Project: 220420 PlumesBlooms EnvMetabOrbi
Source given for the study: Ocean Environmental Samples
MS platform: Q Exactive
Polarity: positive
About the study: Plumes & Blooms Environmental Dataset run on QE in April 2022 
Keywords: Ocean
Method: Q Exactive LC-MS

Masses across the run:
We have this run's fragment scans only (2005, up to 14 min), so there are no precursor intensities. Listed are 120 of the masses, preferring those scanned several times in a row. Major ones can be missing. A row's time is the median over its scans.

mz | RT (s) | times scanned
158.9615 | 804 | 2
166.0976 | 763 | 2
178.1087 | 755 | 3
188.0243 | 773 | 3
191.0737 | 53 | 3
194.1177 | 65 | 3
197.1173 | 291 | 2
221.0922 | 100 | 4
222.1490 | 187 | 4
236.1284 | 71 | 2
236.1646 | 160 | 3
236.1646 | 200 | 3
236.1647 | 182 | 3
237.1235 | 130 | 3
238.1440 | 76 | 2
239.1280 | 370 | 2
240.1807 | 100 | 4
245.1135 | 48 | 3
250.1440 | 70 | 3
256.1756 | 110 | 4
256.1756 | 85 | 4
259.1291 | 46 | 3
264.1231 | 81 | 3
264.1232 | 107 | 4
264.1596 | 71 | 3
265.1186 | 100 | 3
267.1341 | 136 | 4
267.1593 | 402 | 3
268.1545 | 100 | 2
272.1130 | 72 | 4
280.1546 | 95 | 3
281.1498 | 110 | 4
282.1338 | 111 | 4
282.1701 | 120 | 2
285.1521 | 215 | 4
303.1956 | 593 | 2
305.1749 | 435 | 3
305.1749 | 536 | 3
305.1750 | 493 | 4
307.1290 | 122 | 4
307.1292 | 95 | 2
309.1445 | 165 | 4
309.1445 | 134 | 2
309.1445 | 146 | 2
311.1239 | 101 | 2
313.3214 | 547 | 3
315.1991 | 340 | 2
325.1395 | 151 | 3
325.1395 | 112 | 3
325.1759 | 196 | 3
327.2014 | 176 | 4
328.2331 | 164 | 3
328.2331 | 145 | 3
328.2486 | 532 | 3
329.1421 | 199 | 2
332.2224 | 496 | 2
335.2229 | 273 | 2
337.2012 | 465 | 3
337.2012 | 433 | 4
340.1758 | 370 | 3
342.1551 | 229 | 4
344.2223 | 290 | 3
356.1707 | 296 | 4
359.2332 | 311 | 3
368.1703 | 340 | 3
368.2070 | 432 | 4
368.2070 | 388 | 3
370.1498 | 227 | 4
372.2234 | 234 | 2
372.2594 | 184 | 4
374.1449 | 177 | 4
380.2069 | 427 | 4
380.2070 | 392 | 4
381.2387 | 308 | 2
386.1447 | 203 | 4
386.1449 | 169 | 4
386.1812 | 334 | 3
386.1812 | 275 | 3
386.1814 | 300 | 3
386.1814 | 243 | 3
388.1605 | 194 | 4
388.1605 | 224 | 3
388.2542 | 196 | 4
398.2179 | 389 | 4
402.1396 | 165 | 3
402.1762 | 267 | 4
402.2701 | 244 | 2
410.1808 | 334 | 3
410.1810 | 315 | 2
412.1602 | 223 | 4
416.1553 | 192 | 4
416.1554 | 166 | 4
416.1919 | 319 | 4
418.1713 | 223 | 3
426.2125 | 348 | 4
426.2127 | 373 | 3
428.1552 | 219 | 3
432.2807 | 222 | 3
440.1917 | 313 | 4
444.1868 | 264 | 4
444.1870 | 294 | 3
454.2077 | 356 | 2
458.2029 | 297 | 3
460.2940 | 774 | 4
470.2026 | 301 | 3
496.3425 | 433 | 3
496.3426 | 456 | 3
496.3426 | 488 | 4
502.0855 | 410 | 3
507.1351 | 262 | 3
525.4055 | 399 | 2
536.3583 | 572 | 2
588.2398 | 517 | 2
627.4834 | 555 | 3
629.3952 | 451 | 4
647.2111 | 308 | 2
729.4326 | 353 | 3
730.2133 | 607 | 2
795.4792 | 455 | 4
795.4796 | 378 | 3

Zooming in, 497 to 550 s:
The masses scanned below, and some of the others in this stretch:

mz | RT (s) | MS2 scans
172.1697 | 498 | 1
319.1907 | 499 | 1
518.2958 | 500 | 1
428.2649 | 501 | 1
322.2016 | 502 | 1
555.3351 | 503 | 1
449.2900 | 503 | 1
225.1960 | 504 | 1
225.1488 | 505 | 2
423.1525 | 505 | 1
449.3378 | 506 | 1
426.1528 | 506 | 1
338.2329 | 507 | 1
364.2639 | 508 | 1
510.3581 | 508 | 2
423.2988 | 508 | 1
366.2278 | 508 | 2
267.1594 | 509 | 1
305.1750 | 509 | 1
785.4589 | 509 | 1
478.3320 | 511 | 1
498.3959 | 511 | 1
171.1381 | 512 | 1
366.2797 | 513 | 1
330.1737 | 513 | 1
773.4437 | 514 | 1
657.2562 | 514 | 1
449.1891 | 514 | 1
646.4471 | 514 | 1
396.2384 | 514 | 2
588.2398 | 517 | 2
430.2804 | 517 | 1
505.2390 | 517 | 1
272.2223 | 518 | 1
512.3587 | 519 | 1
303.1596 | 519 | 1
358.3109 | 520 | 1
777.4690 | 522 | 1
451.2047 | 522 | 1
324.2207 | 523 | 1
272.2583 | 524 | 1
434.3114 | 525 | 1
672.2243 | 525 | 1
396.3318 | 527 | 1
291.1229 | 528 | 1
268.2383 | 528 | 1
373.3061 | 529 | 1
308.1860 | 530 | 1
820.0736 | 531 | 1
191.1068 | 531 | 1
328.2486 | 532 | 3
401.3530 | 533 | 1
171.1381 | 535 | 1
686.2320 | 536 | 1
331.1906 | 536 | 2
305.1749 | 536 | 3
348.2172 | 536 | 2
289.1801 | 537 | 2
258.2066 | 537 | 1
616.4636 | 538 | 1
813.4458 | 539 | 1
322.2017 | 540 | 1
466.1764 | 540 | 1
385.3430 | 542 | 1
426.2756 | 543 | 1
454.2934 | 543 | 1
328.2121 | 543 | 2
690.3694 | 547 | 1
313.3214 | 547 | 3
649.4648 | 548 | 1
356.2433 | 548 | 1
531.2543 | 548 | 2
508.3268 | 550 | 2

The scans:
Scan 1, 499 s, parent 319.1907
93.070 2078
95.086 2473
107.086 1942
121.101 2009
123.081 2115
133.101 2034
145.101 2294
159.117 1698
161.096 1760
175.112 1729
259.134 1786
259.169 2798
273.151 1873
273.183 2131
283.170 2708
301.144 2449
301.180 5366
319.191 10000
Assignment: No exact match. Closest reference: parthenolide, C=C1C(=O)OC2C1CCC(C)=CCCC1(C)OC21 ([M+H]+ 249.1485), shifted by +70.0419 (+C4H6O). Likely C19H26O4, observed as [M+H]+. Treat the relationship as a lead only.
Assigned peaks:
- m/z 93.070 C7H9+
- m/z 95.086 C7H11+
- m/z 107.086 C8H11+
- m/z 121.101 C9H13+ loss of C10H14O4
- m/z 123.081 C8H11O+ loss of C11H16O3
- m/z 133.101 C10H13+ loss of C9H14O4
- m/z 145.101 C11H13+ loss of C8H14O4
- m/z 159.117 C12H15+ loss of C7H12O4
- m/z 161.096 C11H13O+ loss of C8H14O3
- m/z 175.112 C12H15O+ loss of C7H12O3
- m/z 259.134 C16H19O3+ loss of C3H8O
- m/z 259.169 C17H23O2+ loss of C2H4O2
- m/z 283.170 C19H23O2+ loss of 2 H2O
- m/z 301.180 C19H25O3+ loss of H2O
- m/z 319.191 C19H27O4+ (precursor)

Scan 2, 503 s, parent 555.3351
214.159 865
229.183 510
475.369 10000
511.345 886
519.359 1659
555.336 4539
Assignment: Mass differences fit HCl to 519.359, HPO3 to 475.369. Candidate ion formulas, none certain: C33H48ClN2O3+, score 0.11. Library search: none.

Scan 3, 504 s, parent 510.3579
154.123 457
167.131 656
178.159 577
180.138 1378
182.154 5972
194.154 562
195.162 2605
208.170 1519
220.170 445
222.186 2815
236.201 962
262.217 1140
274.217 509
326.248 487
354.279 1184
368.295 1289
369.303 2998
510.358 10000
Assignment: Best ion formula, uncertain: C32H48NO4+.
Assigned peaks:
- m/z 154.123 C9H16NO+
- m/z 178.159 C12H20N+
- m/z 180.138 C11H18NO+
- m/z 182.154 C11H20NO+
- m/z 194.154 C12H20NO+
- m/z 208.170 C13H22NO+
- m/z 220.170 C14H22NO+
- m/z 222.186 C14H24NO+
- m/z 236.201 C15H26NO+
- m/z 262.217 C17H28NO+
- m/z 274.217 C18H28NO+
- m/z 326.248 C22H32NO+ loss of C10H16O3
- m/z 354.279 C24H36NO+ loss of C8H12O3
- m/z 368.295 C25H38NO+ loss of C7H10O3
- m/z 369.303 C25H39NO+•
- m/z 510.358 C32H48NO4+ (precursor)

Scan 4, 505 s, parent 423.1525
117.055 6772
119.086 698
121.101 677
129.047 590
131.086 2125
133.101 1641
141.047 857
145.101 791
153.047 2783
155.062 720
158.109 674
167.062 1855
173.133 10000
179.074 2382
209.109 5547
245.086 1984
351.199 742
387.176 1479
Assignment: Mass differences fit HCl to 387.176. By mass alone: 173.133 C13H17+, 145.101 C11H13+, 133.101 C10H13+, 131.086 C10H11+, 121.101 C9H13+, 119.086 C9H11+, 117.055 C5H9O3+. No confident formula. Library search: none.

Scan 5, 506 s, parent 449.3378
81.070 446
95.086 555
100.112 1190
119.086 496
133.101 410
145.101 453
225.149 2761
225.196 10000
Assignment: Best ion formula, uncertain: C26H45N2O4+.
Assigned peaks:
- m/z 81.070 C6H9+
- m/z 95.086 C7H11+
- m/z 100.112 C6H14N+
- m/z 119.086 C9H11+
- m/z 133.101 C10H13+
- m/z 145.101 C11H13+
- m/z 225.149 C13H21O3+
- m/z 225.196 C13H25N2O+

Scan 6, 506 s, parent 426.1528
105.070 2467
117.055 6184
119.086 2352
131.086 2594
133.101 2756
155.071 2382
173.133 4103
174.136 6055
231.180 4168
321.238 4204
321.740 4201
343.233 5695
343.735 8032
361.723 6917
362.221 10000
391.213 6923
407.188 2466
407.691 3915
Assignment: By mass alone: 173.133 C13H17+, 133.101 C10H13+, 131.086 C10H11+, 119.086 C9H11+, 117.055 C5H9O3+, 105.070 C8H9+. No confident formula. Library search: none.

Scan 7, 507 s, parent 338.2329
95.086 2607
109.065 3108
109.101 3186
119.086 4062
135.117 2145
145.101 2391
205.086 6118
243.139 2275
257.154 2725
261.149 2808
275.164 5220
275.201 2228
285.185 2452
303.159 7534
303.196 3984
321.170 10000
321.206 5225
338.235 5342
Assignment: Mass differences fit NH3 to 321.206, H2O + NH3 to 303.196. By mass alone: 145.101 C11H13+, 135.117 C10H15+, 119.086 C9H11+, 109.101 C8H13+, 109.065 C7H9O+, 95.086 C7H11+. No confident formula. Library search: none.

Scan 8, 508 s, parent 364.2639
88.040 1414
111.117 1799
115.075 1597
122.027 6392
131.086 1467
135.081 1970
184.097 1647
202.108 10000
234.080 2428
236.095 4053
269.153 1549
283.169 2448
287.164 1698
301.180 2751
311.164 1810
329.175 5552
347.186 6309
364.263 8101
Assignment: By mass alone: 135.081 C9H11O+, 131.086 C10H11+, 115.075 C6H11O2+, 111.117 C8H15+, 88.040 C3H6NO2+. No confident formula. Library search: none.

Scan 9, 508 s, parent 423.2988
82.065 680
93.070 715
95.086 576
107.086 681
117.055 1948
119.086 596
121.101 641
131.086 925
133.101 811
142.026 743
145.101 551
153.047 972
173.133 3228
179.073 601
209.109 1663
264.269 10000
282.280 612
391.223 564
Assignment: [M+H]+ of C20H43N2O5P; probably Sphingosyl PE (d18:1), CCCCCCCCCCCCCC=CC(O)C(N)COP(=O)(O)OCCN or a near isomer.
Ranked candidates for C20H43N2O5P [M+H]+:
- Sphingosyl PE (d18:1), CCCCCCCCCCCCCC=CC(O)C(N)COP(=O)(O)OCCN, p=0.40
- something else, p=0.60
Assigned peaks:
- m/z 82.065 C5H8N+
- m/z 93.070 C7H9+
- m/z 95.086 C7H11+
- m/z 107.086 C8H11+
- m/z 119.086 C9H11+
- m/z 121.101 C9H13+
- m/z 131.086 C10H11+
- m/z 133.101 C10H13+
- m/z 142.026 C2H9NO4P+
- m/z 145.101 C11H13+
- m/z 173.133 C13H17+
- m/z 264.269 C18H34N+
- m/z 282.280 C18H36NO+ loss of C2H8NO4P

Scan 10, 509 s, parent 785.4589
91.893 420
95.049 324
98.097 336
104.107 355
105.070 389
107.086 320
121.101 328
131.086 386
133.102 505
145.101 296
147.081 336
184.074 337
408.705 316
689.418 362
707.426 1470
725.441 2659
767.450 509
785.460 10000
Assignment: Mass differences fit H2O to 767.450. By mass alone: 145.101 C11H13+, 133.102 C10H13+, 131.086 C10H11+, 121.101 C9H13+, 107.086 C8H11+, 105.070 C8H9+, 104.107 C5H14NO+, 98.097 C6H12N+, 95.049 C6H7O+. No confident formula. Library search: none.

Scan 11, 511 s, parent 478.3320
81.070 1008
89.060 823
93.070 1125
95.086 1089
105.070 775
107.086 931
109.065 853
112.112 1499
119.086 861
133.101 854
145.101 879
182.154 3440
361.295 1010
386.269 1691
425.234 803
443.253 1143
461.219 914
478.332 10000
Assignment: By mass alone: 145.101 C11H13+, 133.101 C10H13+, 119.086 C9H11+, 112.112 C7H14N+, 109.065 C7H9O+, 107.086 C8H11+, 105.070 C8H9+, 95.086 C7H11+, 93.070 C7H9+, 89.060 C4H9O2+, 81.070 C6H9+. Possible markers: 89.060 (polyethylene glycol unit). No confident formula. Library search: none.

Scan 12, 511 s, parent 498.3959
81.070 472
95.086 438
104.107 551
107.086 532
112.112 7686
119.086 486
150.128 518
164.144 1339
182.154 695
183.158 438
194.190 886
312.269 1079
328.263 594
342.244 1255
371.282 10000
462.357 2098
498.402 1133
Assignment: By mass alone: 164.144 C11H18N+, 150.128 C10H16N+, 112.112 C7H14N+, 107.086 C8H11+, 104.107 C5H14NO+. Candidate ion formulas, none certain: C32H52NO3+, score 0.36. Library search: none.

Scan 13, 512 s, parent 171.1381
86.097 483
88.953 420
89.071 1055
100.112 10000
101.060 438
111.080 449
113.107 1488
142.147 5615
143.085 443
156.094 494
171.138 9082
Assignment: Ion C10H19O2+, likely [M+H]+ of C10H18O2; structure open. Some main peaks are unassigned, so the spectrum may be mixed.

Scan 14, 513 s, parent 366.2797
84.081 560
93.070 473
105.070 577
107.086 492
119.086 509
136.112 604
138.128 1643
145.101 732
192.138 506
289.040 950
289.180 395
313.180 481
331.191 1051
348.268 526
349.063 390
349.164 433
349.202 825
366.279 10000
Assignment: Mass differences fit H2O to 348.268. By mass alone: 145.101 C11H13+, 138.128 C9H16N+, 136.112 C9H14N+, 119.086 C9H11+, 107.086 C8H11+, 105.070 C8H9+, 93.070 C7H9+, 84.081 C5H10N+. Possible markers: 84.081 (lysine or pipecolate immonium). No confident formula. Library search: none.

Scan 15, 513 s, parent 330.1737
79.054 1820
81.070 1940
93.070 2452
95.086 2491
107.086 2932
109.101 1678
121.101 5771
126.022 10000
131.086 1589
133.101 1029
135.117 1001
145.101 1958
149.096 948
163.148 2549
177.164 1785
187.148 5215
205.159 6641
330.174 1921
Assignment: A weak lead: FA 14:3 amide of taurine, C16H27NO4S, [M+H]+.
Assigned peaks:
- m/z 79.054 C6H7+
- m/z 81.070 C6H9+
- m/z 93.070 C7H9+
- m/z 95.086 C7H11+
- m/z 107.086 C8H11+
- m/z 109.101 C8H13+
- m/z 121.101 C9H13+
- m/z 126.022 C2H8NO3S+
- m/z 131.086 C10H11+
- m/z 133.101 C10H13+ loss of C6H15NO4S
- m/z 135.117 C10H15+ loss of C6H13NO4S
- m/z 145.101 C11H13+
- m/z 149.096 C10H13O+ loss of C6H15NO3S
- m/z 163.148 C12H19+ loss of C4H9NO4S
- m/z 177.164 C13H21+ loss of C3H7NO4S
- m/z 187.148 C14H19+
- m/z 205.159 C14H21O+ loss of C2H7NO3S
- m/z 330.174 C16H28NO4S+ (precursor)

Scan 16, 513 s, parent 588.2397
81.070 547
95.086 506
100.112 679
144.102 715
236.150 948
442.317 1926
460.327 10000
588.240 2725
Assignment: By mass alone: 144.102 C7H14NO2+, 100.112 C6H14N+, 95.086 C7H11+, 81.070 C6H9+. No confident formula. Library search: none.

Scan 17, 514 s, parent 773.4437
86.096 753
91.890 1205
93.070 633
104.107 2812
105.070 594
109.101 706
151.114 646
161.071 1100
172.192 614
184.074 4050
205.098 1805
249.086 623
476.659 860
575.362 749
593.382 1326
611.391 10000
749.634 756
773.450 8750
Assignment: Mass differences fit C6H10O5 to 611.391, C6H12O6 to 593.382. By mass alone: 109.101 C8H13+, 105.070 C8H9+, 104.107 C5H14NO+, 93.070 C7H9+, 86.096 C5H12N+. Possible markers: 104.107 (choline). No confident formula. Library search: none.

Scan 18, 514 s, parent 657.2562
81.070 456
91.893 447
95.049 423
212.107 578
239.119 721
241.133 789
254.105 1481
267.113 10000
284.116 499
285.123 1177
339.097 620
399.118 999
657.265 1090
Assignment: Best ion formula, uncertain: C35H37N4O9+.
Assigned peaks:
- m/z 81.070 C6H9+
- m/z 95.049 C6H7O+
- m/z 212.107 C14H14NO+
- m/z 239.119 C15H15N2O+
- m/z 241.133 C15H17N2O+
- m/z 254.105 C15H14N2O2+•
- m/z 267.113 C16H15N2O2+
- m/z 285.123 C16H17N2O3+

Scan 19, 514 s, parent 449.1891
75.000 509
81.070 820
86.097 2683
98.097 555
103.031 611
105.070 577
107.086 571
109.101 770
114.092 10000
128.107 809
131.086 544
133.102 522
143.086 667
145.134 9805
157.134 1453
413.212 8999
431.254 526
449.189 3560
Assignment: Mass differences fit HCl to 413.212. By mass alone: 157.134 C8H17N2O+, 145.134 C7H17N2O+, 143.086 C11H11+, 133.102 C10H13+, 131.086 C10H11+, 128.107 C7H14NO+, 114.092 C6H12NO+, 109.101 C8H13+, 107.086 C8H11+, 105.070 C8H9+, 98.097 C6H12N+, 86.097 C5H12N+, 81.070 C6H9+. Possible markers: 86.097 (leucine or isoleucine immonium). No confident formula. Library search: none.

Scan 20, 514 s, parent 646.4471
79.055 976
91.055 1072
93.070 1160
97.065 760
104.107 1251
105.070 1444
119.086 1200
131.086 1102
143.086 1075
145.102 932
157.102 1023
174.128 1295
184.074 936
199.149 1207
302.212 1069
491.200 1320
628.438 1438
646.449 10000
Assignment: PC 26:2, C34H64NO8P, [M+H]+; phosphatidylcholine by its class-specific fragments. Only the total of carbons and double bonds is known.
Assigned peaks:
- m/z 79.055 C6H7+
- m/z 91.055 C7H7+
- m/z 93.070 C7H9+
- m/z 97.065 C6H9O+
- m/z 104.107 C5H14NO+
- m/z 105.070 C8H9+
- m/z 119.086 C9H11+
- m/z 131.086 C10H11+
- m/z 143.086 C11H11+
- m/z 145.102 C11H13+
- m/z 157.102 C12H13+
- m/z 174.128 C12H16N+
- m/z 184.074 C5H15NO4P+
- m/z 302.212 C19H28NO2+
- m/z 646.449 C34H65NO8P+ (precursor)

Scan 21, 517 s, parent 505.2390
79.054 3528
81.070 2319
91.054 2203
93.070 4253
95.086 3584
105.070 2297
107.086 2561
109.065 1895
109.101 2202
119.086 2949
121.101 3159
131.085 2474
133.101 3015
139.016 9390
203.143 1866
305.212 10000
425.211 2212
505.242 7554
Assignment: Formula only (level 4): C23H35ClF2N4O4, [M+H]+.
Assigned peaks:
- m/z 79.054 C6H7+
- m/z 81.070 C6H9+
- m/z 91.054 C7H7+
- m/z 93.070 C7H9+
- m/z 95.086 C7H11+
- m/z 105.070 C8H9+
- m/z 109.065 C7H9O+
- m/z 109.101 C8H13+
- m/z 119.086 C9H11+
- m/z 121.101 C9H13+
- m/z 131.085 C10H11+
- m/z 133.101 C10H13+
- m/z 203.143 C14H19O+
- m/z 425.211 C21H31ClFN4O2+ loss of C2H5FO2
- m/z 505.242 C23H36ClF2N4O4+ (precursor)

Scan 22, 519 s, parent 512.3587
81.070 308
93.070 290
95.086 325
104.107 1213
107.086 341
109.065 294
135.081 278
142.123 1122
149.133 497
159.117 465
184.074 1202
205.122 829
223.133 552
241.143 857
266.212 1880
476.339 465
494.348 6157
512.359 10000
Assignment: Ion C28H50NO7+, likely [M+H]+ of C28H49NO7; structure open.
Assigned peaks:
- m/z 81.070 C6H9+
- m/z 93.070 C7H9+
- m/z 95.086 C7H11+
- m/z 104.107 C5H14NO+
- m/z 107.086 C8H11+
- m/z 109.065 C7H9O+
- m/z 135.081 C9H11O+
- m/z 142.123 C8H16NO+
- m/z 149.133 C11H17+
- m/z 159.117 C12H15+
- m/z 205.122 C13H17O2+
- m/z 223.133 C13H19O3+
- m/z 241.143 C13H21O4+
- m/z 266.212 C16H28NO2+
- m/z 476.339 C28H46NO5+ loss of 2 H2O
- m/z 494.348 C28H48NO6+ loss of H2O
- m/z 512.359 C28H50NO7+ (precursor)

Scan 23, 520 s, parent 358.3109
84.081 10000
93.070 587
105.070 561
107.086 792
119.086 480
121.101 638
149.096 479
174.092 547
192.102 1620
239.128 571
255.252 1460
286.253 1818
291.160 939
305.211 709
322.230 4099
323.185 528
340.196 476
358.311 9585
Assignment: Best ion formula, uncertain: C24H40NO+.
Assigned peaks:
- m/z 84.081 C5H10N+
- m/z 93.070 C7H9+
- m/z 105.070 C8H9+
- m/z 107.086 C8H11+
- m/z 119.086 C9H11+
- m/z 121.101 C9H13+
- m/z 149.096 C10H13O+
- m/z 174.092 C11H12NO+ loss of C13H28
- m/z 286.253 C20H32N+ loss of C4H8O
- m/z 358.311 C24H40NO+ (precursor)

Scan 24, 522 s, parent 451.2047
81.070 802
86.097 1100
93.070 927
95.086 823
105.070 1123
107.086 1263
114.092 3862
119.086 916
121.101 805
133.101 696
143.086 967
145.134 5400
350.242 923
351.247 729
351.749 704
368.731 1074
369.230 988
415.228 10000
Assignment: Mass differences fit HCl to 415.228. By mass alone: 145.134 C7H17N2O+, 143.086 C11H11+, 133.101 C10H13+, 121.101 C9H13+, 119.086 C9H11+, 114.092 C6H12NO+, 107.086 C8H11+, 105.070 C8H9+, 95.086 C7H11+, 93.070 C7H9+, 86.097 C5H12N+, 81.070 C6H9+. No confident formula. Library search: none.

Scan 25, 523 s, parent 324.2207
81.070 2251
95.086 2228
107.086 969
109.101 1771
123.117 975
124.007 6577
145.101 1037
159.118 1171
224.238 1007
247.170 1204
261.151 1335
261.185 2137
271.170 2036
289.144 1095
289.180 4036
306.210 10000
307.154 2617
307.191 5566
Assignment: Ion C15H34NO4S+, likely [M+H]+ of C15H33NO4S; structure open. Class: Organic sulfonic acids and derivatives.
Ranked candidates for C15H33NO4S [M+H]+:
- CCCCCCCCCCCCC(O)C(N)CS(=O)(=O)O (in silico), p=0.13
- CC(C)CCCCCCCCCC(O)C(N)CS(=O)(=O)O (in silico), p=0.03
- something else, p=0.84
Assigned peaks:
- m/z 81.070 C6H9+
- m/z 95.086 C7H11+
- m/z 107.086 C8H11+
- m/z 109.101 C8H13+
- m/z 123.117 C9H15+
- m/z 124.007 C2H6NO3S+
- m/z 145.101 C11H13+
- m/z 159.118 C12H15+
- m/z 224.238 C15H30N+
- m/z 261.151 C13H25O3S+
- m/z 306.210 C15H32NO3S+ loss of H2O

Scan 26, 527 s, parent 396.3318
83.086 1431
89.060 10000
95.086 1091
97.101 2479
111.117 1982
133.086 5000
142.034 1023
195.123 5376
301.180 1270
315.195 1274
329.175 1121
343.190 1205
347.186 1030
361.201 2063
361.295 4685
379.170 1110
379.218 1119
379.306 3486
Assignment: Ion C20H46NO6+, likely [M+NH4]+ of C20H42O6; structure open.
Ranked candidates for C20H42O6 [M+NH4]+:
- CCCCCCCCCCC(O)COCCOCCOCCOCCO, p=0.23
- OCCCCCCCCCCCCOCCOCCOCCOCCO, p=0.06
- something else, p=0.71
Assigned peaks:
- m/z 83.086 C6H11+
- m/z 89.060 C4H9O2+
- m/z 95.086 C7H11+
- m/z 97.101 C7H13+
- m/z 111.117 C8H15+
- m/z 133.086 C6H13O3+
- m/z 195.123 C8H19O5+
- m/z 361.295 C20H41O5+ loss of H2O + NH3
- m/z 379.306 C20H43O6+ loss of NH3

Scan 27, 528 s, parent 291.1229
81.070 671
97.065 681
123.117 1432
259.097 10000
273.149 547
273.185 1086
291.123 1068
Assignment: Ion C16H19O5+, likely [M+H]+ of C16H18O5; structure open.
Assigned peaks:
- m/z 81.070 C6H9+
- m/z 97.065 C6H9O+ loss of C10H10O4
- m/z 123.117 C9H15+ loss of C7H4O5
- m/z 259.097 C15H15O4+ loss of CH4O
- m/z 291.123 C16H19O5+ (precursor)

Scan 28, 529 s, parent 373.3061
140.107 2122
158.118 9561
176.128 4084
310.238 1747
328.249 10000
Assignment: Best ion formula, uncertain: C20H41N2O4+.
Assigned peaks:
- m/z 140.107 C8H14NO+
- m/z 158.118 C8H16NO2+
- m/z 176.128 C8H18NO3+ loss of C12H23NO
- m/z 310.238 C18H32NO3+
- m/z 328.249 C18H34NO4+ loss of C2H7N

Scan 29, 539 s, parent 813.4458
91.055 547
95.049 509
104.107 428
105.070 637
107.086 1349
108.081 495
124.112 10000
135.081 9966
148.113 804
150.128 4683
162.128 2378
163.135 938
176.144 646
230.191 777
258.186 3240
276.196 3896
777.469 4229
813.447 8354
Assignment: Mass differences fit HCl to 777.469. By mass alone: 162.128 C11H16N+, 150.128 C10H16N+, 148.113 C10H14N+, 135.081 C9H11O+, 124.112 C8H14N+, 107.086 C8H11+, 105.070 C8H9+, 95.049 C6H7O+, 91.055 C7H7+. No confident formula. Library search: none.

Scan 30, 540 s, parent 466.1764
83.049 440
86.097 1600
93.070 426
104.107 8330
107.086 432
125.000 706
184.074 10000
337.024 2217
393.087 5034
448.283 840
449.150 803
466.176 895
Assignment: Ion C28H24N3O4+; neutral C28H23N3O4, RDBE 19; structure open.
Assigned peaks:
- m/z 83.049 C5H7O+
- m/z 86.097 C5H12N+
- m/z 93.070 C7H9+
- m/z 107.086 C8H11+
- m/z 393.087 C24H13N2O4+ loss of C4H11N
- m/z 449.150 C28H21N2O4+ loss of NH3
- m/z 466.176 C28H24N3O4+ (precursor)

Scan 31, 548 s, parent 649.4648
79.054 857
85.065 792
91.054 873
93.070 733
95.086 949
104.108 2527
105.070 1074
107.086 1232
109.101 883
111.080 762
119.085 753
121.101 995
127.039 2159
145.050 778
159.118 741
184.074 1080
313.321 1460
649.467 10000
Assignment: By mass alone: 145.050 C6H9O4+, 127.039 C6H7O3+, 121.101 C9H13+, 119.085 C9H11+, 109.101 C8H13+, 107.086 C8H11+, 105.070 C8H9+, 104.108 C5H14NO+, 95.086 C7H11+, 93.070 C7H9+, 91.054 C7H7+, 85.065 C5H9O+, 79.054 C6H7+. Possible markers: 104.108 (choline), 91.054 (benzyl or tropylium). No confident formula. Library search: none.

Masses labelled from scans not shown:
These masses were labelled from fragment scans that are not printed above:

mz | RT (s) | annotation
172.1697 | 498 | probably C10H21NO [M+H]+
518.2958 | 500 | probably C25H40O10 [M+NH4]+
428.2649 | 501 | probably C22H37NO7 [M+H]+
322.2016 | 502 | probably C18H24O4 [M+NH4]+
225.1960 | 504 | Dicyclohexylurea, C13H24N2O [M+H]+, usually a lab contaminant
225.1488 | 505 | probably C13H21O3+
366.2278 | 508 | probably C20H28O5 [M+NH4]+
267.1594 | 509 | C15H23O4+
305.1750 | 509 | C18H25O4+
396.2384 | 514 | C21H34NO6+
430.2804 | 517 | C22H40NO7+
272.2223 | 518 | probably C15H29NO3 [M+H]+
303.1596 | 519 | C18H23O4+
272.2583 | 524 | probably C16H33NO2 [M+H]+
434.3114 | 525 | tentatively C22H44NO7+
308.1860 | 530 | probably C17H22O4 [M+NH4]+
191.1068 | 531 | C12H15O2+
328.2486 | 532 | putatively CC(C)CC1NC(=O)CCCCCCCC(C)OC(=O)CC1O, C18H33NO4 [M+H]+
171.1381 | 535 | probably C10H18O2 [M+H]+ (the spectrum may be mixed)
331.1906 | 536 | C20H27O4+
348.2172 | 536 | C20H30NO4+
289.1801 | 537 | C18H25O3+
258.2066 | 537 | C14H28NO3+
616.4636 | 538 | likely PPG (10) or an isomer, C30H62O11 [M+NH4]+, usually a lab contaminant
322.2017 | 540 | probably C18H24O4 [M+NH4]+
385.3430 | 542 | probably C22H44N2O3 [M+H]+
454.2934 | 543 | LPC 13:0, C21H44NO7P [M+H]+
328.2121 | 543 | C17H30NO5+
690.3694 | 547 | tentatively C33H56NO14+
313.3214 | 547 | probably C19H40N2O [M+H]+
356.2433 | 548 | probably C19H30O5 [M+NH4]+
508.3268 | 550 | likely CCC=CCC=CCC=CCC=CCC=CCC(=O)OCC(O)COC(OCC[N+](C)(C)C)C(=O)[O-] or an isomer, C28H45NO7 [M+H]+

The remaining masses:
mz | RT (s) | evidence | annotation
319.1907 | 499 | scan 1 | probably C19H26O4 [M+H]+
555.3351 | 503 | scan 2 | unassigned
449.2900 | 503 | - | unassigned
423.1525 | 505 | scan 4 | unassigned
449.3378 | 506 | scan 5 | tentatively C26H45N2O4+
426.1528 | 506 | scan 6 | unassigned
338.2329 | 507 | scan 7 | unassigned
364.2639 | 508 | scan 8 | unassigned
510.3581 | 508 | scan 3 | tentatively C32H48NO4+
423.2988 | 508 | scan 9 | likely Sphingosyl PE (d18:1) or an isomer, C20H43N2O5P [M+H]+
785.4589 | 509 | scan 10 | unassigned
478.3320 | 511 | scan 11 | unassigned
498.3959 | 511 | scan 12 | unassigned
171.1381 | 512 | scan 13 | probably C10H18O2 [M+H]+ (the spectrum may be mixed)
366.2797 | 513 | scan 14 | unassigned
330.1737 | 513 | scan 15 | tentatively FA 14:3 amide of taurine, C16H27NO4S [M+H]+
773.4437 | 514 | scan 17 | unassigned
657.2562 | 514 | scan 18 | tentatively C35H37N4O9+
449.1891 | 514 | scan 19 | unassigned
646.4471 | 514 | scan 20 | PC 26:2, C34H64NO8P [M+H]+
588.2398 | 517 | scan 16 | unassigned
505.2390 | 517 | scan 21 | probably C23H35ClF2N4O4 [M+H]+
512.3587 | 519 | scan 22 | probably C28H49NO7 [M+H]+
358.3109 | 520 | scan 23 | tentatively C24H40NO+
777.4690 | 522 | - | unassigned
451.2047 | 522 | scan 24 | unassigned
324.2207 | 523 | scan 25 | probably C15H33NO4S [M+H]+
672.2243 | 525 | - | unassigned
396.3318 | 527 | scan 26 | probably C20H42O6 [M+NH4]+
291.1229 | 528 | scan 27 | probably C16H18O5 [M+H]+
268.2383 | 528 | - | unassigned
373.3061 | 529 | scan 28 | tentatively C20H41N2O4+
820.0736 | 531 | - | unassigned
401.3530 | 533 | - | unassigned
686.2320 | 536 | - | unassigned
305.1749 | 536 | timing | probably [M+H]+ of the molecule that gives 322.2017 (C18H24O4)
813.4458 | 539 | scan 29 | unassigned
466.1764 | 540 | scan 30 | C28H24N3O4+
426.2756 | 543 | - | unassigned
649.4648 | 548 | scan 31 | unassigned
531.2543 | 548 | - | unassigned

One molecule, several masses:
- At 540 s, 2 masses probably come from one molecule, C18H24O4: 322.2017 [M+NH4]+ and 305.1749 [M+H]+.